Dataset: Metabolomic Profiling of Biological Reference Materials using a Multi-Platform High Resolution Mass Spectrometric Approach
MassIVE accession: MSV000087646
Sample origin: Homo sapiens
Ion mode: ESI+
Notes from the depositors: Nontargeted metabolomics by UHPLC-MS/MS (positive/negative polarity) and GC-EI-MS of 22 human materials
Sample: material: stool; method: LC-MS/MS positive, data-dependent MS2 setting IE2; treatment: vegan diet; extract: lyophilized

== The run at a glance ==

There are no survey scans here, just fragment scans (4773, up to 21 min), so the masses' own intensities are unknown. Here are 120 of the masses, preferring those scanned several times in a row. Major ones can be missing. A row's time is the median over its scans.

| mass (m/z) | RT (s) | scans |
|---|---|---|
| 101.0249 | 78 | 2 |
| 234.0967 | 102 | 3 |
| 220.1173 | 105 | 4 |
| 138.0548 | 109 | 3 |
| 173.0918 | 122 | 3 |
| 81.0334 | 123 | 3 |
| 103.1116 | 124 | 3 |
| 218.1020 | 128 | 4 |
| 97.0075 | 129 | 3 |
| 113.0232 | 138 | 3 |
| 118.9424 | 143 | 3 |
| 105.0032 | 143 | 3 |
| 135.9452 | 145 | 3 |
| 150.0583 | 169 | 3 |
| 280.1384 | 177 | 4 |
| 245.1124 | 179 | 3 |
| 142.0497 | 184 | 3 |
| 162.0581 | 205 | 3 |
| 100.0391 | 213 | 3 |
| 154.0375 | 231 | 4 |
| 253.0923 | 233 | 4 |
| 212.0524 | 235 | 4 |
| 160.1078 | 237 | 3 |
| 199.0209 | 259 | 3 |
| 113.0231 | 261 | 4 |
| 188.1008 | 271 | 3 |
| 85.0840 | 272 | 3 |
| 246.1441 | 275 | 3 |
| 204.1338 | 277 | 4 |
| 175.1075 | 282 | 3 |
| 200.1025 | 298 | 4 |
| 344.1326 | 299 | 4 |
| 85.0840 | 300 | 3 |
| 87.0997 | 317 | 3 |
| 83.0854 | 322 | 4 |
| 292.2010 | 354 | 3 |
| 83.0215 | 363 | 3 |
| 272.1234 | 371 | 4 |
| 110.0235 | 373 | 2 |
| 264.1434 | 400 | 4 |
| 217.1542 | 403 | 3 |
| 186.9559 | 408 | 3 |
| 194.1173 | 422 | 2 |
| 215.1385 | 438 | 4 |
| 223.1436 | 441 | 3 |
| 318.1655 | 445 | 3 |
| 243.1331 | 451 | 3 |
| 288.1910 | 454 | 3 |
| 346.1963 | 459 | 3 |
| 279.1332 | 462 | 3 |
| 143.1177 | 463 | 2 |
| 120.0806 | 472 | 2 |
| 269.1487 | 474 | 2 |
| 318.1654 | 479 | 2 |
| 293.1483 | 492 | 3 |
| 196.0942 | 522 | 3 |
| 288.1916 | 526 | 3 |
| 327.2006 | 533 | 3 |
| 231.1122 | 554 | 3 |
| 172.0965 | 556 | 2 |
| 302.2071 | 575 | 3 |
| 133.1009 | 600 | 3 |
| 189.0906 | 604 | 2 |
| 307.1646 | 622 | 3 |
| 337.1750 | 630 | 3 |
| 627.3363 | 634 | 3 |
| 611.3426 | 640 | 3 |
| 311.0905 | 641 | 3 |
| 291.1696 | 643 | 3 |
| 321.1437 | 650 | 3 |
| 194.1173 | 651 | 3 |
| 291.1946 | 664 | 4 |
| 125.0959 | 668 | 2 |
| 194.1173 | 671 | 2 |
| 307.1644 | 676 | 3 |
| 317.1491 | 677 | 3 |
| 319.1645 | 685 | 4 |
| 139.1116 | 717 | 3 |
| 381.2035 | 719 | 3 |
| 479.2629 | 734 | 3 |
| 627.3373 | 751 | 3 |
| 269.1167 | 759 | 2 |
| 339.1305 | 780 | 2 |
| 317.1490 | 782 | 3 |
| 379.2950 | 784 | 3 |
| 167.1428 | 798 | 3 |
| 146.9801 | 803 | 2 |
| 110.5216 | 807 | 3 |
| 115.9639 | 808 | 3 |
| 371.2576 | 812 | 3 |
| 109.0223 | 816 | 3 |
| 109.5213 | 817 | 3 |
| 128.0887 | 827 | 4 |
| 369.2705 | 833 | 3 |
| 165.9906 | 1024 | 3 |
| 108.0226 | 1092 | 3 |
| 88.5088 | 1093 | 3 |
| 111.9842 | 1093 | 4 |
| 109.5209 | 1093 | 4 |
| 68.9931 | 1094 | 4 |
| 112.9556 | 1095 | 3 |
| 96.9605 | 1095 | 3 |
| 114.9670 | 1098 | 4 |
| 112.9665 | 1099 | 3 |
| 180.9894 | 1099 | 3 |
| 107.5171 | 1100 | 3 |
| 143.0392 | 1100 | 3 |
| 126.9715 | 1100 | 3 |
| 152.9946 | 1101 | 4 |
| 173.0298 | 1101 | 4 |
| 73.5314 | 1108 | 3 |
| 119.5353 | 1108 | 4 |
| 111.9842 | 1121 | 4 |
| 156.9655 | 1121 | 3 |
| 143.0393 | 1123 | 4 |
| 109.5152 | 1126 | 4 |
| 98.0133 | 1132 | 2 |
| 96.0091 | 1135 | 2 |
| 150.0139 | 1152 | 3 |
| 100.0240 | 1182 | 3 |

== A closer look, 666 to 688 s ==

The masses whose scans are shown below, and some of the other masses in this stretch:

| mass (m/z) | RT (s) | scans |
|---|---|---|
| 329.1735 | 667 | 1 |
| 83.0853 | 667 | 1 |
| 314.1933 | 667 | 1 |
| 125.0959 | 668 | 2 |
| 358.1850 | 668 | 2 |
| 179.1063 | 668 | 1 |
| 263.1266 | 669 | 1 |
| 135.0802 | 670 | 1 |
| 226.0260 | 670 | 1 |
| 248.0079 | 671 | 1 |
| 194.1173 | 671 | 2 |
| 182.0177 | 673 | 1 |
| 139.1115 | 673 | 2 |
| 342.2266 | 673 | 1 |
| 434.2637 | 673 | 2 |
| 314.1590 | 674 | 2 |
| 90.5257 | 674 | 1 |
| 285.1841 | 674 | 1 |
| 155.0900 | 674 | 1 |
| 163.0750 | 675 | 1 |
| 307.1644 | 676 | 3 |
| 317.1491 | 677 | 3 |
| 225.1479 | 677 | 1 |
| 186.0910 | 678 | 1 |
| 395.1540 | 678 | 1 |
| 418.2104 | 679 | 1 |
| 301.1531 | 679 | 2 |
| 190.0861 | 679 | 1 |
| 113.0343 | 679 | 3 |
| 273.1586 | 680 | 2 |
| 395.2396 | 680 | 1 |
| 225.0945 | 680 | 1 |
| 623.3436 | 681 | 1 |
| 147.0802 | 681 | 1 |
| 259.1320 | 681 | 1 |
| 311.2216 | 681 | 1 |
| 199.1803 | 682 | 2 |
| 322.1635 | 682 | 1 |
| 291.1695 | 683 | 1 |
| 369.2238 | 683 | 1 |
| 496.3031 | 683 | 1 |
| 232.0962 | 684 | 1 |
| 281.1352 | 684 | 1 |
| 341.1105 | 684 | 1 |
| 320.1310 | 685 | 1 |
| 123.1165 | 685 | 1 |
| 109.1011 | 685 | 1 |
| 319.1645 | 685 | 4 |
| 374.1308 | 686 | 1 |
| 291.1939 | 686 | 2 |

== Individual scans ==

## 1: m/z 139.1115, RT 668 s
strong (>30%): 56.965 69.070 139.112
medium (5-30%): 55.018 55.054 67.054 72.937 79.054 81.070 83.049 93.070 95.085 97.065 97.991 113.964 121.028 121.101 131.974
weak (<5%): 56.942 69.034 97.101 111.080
Ion formula C9H15O+; adduct and structure open. Estimated probability 1.00.
Peak assignments:
  139.112 C9H15O+ (precursor)
  121.101 C9H13+
  111.080 C7H11O+
  97.101 C7H13+
  97.065 C6H9O+
  95.085 C7H11+
  93.070 C7H9+
  83.049 C5H7O+
  81.070 C6H9+
  79.054 C6H7+
  69.070 C5H9+
  67.054 C5H7+
  55.054 C4H7+
  55.018 C3H3O+
Possible structures (probability):
  Trans,cis-2,6-Nonadienal, CCC=CCCC=CC=O as [M+H]+ 0.10
  4-Hydroxynonenal, CCCCCC(O)C=CC=O as [M+H-H2O]+ 0.05
  2-prop-2-enylcyclohexan-1-one, C=CCC1CCCCC1=O as [M+H]+ 0.03
  none of these 0.82

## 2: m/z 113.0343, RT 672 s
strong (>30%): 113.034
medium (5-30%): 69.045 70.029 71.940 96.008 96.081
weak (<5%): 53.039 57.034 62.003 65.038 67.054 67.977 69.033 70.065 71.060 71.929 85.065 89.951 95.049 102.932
[M+H]+ of C4H4N2O2; best candidate, uncertain: Uracil, O=c1cc[nH]c(=O)[nH]1. Estimated probability 0.63.
Peak assignments:
  113.034 C4H5N2O2+ (precursor)
  96.008 C4H2NO2+
  70.029 C3H4NO+
  69.045 C3H5N2+
  57.034 C3H5O+
Possible structures for C4H4N2O2 [M+H]+ (probability):
  Uracil, O=c1cc[nH]c(=O)[nH]1 0.63
  none of these 0.37

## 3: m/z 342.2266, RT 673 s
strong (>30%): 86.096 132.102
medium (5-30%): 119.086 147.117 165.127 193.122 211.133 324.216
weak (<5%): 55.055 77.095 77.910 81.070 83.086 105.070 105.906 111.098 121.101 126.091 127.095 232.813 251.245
Likely formula C18H31NO5 ([M+H]+, ion C18H32NO5+). Estimated probability 0.97. Likely class: Carboxylic acids and derivatives.
Peak assignments:
  324.216 C18H30NO4+
  211.133 C12H19O3+
  193.122 C12H17O2+
  165.127 C11H17O+
  147.117 C11H15+
  132.102 C6H14NO2+
  126.091 C7H12NO+
  121.101 C9H13+
  119.086 C9H11+
  86.096 C5H12N+

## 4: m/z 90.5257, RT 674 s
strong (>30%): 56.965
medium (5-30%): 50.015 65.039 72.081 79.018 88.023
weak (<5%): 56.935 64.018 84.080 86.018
Formula: undetermined. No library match.

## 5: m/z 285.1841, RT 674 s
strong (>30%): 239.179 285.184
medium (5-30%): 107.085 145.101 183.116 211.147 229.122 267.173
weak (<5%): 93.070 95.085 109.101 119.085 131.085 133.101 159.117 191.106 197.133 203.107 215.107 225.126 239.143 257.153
Ion formula C19H25O2+; adduct and structure open. Estimated probability 1.00.
Peak assignments:
  285.184 C19H25O2+ (precursor)
  267.173 C19H23O+
  257.153 C17H21O2+
  239.179 C18H23+
  239.143 C17H19O+
  229.122 C15H17O2+
  225.126 C16H17O+
  215.107 C14H15O2+
  211.147 C16H19+
  203.107 C13H15O2+
  197.133 C15H17+
  191.106 C12H15O2+
  183.116 C14H15+
  159.117 C12H15+
  145.101 C11H13+
  133.101 C10H13+
  131.085 C10H11+
  119.085 C9H11+
  109.101 C8H13+
  107.085 C8H11+
  95.085 C7H11+
  93.070 C7H9+

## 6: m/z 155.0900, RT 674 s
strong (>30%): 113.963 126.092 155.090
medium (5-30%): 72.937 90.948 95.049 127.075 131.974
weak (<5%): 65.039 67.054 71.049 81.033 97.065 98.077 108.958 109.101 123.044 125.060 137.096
Formula: undetermined. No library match.

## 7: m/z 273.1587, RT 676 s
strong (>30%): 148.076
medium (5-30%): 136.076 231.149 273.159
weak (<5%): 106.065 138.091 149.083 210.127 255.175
Precursor loses C2H2O to 231.149. Ranked ion formulas (unconfirmed): C16H21N2O2+, score 0.80. The first would be C16H20N2O2 as [M+H]+. If C16H21N2O2+: fragment formulas: 231.149 C14H19N2O+, 148.076 C9H10NO+, 136.076 C8H10NO+. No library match.

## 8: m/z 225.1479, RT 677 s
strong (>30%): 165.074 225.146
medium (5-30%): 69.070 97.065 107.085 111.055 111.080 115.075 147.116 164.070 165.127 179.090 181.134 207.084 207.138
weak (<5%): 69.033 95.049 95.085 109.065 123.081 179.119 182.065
Ion formula probably C13H21O3+. This spectrum alone may not be enough to confirm it.

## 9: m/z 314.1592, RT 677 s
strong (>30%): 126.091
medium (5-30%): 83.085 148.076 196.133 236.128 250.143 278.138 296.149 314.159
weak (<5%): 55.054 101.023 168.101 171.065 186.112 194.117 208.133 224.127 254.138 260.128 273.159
Ion formula C15H24NO6+; adduct and structure open. Estimated probability 0.97. Likely class: Carboxylic acids and derivatives.
Peak assignments:
  314.159 C15H24NO6+ (precursor)
  296.149 C15H22NO5+
  278.138 C15H20NO4+
  250.143 C14H20NO3+
  236.128 C13H18NO3+
  196.133 C11H18NO2+
  148.076 C9H10NO+
  126.091 C7H12NO+
  83.085 C6H11+
  55.054 C4H7+

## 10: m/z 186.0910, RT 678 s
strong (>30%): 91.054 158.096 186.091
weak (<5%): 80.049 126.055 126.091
Ion formula C12H12NO+; adduct and structure open. Estimated probability 1.00.
Peak assignments:
  186.091 C12H12NO+ (precursor)
  158.096 C11H12N+
  91.054 C7H7+
  80.049 C5H6N+

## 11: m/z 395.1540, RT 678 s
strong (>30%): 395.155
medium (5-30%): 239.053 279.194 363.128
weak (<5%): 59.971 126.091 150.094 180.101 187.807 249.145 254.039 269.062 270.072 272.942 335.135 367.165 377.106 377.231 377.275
Precursor loses CH4O to 363.128. Small ions: 126.091 C7H12NO+. Formula: undetermined. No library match.

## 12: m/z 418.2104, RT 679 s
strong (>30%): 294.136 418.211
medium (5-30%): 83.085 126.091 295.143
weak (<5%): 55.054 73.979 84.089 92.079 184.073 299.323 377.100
Small ions: 126.091 C7H12NO+, 83.085 C6H11+. Formula: undetermined. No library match.

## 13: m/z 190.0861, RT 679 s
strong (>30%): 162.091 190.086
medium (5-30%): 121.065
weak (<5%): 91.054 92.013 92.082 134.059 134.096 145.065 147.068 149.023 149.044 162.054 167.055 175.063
Ion formula C11H12NO2+; adduct and structure open. Estimated probability 1.00.
Peak assignments:
  190.086 C11H12NO2+ (precursor)
  162.091 C10H12NO+
  147.068 C9H9NO+•
  134.096 C9H12N+
  121.065 C8H9O+

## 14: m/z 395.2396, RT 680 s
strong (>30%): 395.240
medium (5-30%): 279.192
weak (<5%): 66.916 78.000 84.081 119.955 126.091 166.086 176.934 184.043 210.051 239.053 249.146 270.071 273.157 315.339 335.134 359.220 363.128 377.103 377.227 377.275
Small ions: 166.086 C9H12NO2+, 126.091 C7H12NO+, 84.081 C5H10N+. Formula: undetermined. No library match.

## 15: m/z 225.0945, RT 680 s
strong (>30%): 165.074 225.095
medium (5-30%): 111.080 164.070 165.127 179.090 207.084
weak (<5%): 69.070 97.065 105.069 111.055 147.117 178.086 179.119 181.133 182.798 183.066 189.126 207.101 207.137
Ion formula C11H14NO4+; adduct and structure open. The selected precursor is its M+1 isotope peak.

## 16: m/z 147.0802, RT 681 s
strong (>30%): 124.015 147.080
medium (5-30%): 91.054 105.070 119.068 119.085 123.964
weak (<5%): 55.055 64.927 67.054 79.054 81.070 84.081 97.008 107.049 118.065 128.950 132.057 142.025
Ion formula C10H11O+; adduct and structure open.

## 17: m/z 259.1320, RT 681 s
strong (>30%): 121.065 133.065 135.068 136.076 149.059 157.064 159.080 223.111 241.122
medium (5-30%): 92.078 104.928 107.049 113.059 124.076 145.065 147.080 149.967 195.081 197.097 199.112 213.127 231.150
Precursor loses H2O to 241.122, 2 H2O to 223.111, CH2O2 to 213.127, C2H4O2 to 199.112. Small ions: 136.076 C8H10NO+, 124.076 C7H10NO+, 121.065 C8H9O+, 113.059 C6H9O2+, 107.049 C7H7O+. Formula: undetermined. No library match.

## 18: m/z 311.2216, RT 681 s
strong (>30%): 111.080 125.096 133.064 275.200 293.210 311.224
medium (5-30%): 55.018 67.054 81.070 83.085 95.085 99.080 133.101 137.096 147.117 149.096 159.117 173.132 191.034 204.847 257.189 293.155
Ion formula C18H31O4+; adduct and structure open. Estimated probability 0.99.
Peak assignments:
  311.224 C18H31O4+ (precursor)
  293.210 C18H29O3+
  275.200 C18H27O2+
  257.189 C18H25O+
  159.117 C12H15+
  149.096 C10H13O+
  147.117 C11H15+
  137.096 C9H13O+
  133.101 C10H13+
  133.064 C9H9O+
  125.096 C8H13O+
  111.080 C7H11O+
  99.080 C6H11O+
  95.085 C7H11+
  83.085 C6H11+
  81.070 C6H9+
  67.054 C5H7+
  55.018 C3H3O+

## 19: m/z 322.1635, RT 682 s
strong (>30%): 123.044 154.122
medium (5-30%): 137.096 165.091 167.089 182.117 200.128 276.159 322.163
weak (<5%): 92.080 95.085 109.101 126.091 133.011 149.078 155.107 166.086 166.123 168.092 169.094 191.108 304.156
Formula only (level 4): C17H23NO5, [M+H]+.
Peak assignments:
  322.163 C17H24NO5+ (precursor)
  276.159 C16H22NO3+
  200.128 C10H18NO3+
  182.117 C10H16NO2+
  165.091 C10H13O2+
  154.122 C9H16NO+
  137.096 C9H13O+
  123.044 C7H7O2+
  95.085 C7H11+

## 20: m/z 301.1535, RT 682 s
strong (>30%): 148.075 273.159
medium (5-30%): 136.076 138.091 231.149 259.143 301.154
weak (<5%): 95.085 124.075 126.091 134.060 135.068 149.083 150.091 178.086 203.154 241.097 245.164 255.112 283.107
Ion formula C17H21N2O3+; adduct and structure open. Estimated probability 1.00.
Peak assignments:
  301.154 C17H21N2O3+ (precursor)
  273.159 C16H21N2O2+
  259.143 C15H19N2O2+
  231.149 C14H19N2O+
  148.075 C9H10NO+
  138.091 C8H12NO+
  136.076 C8H10NO+

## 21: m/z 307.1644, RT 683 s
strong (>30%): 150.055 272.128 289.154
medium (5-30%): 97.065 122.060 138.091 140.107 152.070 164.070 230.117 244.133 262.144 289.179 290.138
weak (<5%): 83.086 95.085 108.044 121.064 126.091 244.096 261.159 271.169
Ion formula C16H23N2O4+; adduct and structure open. Estimated probability 0.98.
Peak assignments:
  290.138 C16H20NO4+
  289.154 C16H21N2O3+
  272.128 C16H18NO3+
  262.144 C15H20NO3+
  244.133 C15H18NO2+
  230.117 C14H16NO2+
  164.070 C9H10NO2+
  152.070 C8H10NO2+
  150.055 C8H8NO2+
  140.107 C8H14NO+
  138.091 C8H12NO+
  122.060 C7H8NO+
  97.065 C6H9O+

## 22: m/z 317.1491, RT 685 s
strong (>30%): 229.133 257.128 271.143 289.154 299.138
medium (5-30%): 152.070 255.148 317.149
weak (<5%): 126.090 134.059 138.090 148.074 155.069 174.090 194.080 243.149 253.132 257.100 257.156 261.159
Likely formula C17H20N2O4 ([M+H]+, ion C17H21N2O4+). Estimated probability 0.86. Likely class: Tetrapyrroles and derivatives.
Peak assignments:
  317.149 C17H21N2O4+ (precursor)
  299.138 C17H19N2O3+
  289.154 C16H21N2O3+
  271.143 C16H19N2O2+
  257.128 C15H17N2O2+
  255.148 C16H19N2O+
  229.133 C14H17N2O+
  152.070 C8H10NO2+
Possible structures for C17H20N2O4 [M+H]+ (probability):
  CCC1=C(C)C(=O)NC1=Cc1[nH]c(C=O)c(CCC(=O)O)c1C (in silico) 0.11
  CCC1=C(C)C(=Cc2[nH]c(C=O)c(CCC(=O)O)c2C)NC1=O (in silico) 0.05
  none of these 0.84

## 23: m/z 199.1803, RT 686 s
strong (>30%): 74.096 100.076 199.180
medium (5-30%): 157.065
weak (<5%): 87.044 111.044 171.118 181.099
Likely formula C11H22N2O ([M+H]+, ion C11H23N2O+). Estimated probability 0.93. Likely class: Organic carbonic acids and derivatives.
Peak assignments:
  199.180 C11H23N2O+ (precursor)
  100.076 C5H10NO+
  74.096 C4H12N+
Possible structures for C11H22N2O [M+H]+ (probability):
  3-cyclohexyl-1,1-diethylurea, CCN(CC)C(=O)NC1CCCCC1 0.20
  none of these 0.80

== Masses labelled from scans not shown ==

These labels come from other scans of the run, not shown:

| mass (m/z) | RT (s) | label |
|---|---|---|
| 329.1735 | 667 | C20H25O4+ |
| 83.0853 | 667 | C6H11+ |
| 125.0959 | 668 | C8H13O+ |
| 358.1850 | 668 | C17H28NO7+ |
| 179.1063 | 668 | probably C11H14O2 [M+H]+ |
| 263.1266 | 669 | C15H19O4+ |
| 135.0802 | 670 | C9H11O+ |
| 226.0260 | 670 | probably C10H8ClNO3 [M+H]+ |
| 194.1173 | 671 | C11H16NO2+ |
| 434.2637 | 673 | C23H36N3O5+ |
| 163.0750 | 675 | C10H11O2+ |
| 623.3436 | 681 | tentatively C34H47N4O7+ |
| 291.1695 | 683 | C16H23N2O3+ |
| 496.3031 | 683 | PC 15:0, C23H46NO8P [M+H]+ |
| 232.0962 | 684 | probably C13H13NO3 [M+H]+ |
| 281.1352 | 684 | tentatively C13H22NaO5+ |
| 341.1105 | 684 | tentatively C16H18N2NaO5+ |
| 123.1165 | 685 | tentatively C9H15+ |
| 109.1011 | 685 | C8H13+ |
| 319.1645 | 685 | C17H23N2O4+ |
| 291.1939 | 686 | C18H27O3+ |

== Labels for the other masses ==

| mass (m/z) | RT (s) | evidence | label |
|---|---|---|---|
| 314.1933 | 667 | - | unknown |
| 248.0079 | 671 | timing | probably [M+Na]+ of the molecule that gives 226.0260 (C10H8ClNO3) |
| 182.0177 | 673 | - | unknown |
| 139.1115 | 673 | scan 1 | C9H15O+ |
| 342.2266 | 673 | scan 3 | probably C18H31NO5 [M+H]+ |
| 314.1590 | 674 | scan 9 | C15H24NO6+ |
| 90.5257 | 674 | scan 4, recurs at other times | unknown (perhaps background, or a peak's tail) |
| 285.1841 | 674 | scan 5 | C19H25O2+ |
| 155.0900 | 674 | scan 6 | unknown |
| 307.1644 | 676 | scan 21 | C16H23N2O4+ |
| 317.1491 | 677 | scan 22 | probably C17H20N2O4 [M+H]+ |
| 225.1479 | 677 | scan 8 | tentatively C13H21O3+ |
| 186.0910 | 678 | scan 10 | C12H12NO+ |
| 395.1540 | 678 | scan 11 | unknown |
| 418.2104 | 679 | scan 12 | unknown |
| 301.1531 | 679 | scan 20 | C17H21N2O3+ |
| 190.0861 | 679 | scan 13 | C11H12NO2+ |
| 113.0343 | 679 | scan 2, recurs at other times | tentatively Uracil, C4H4N2O2 [M+H]+ (perhaps background, or a peak's tail) |
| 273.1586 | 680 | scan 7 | unknown |
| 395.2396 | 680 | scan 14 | unknown |
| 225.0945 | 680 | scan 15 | perhaps an isotope peak of C11H14NO4+ |
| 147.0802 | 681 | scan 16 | probably C10H11O+ |
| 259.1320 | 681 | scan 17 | unknown |
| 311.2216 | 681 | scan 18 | C18H31O4+ |
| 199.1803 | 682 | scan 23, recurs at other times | probably C11H22N2O [M+H]+ (perhaps background, or a peak's tail) |
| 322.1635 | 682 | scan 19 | probably C17H23NO5 [M+H]+ |
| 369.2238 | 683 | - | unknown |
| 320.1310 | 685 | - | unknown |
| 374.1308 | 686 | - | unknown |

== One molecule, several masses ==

- At 670 s, 2 masses probably come from one molecule, C10H8ClNO3: 226.0260 [M+H]+ and 248.0079 [M+Na]+.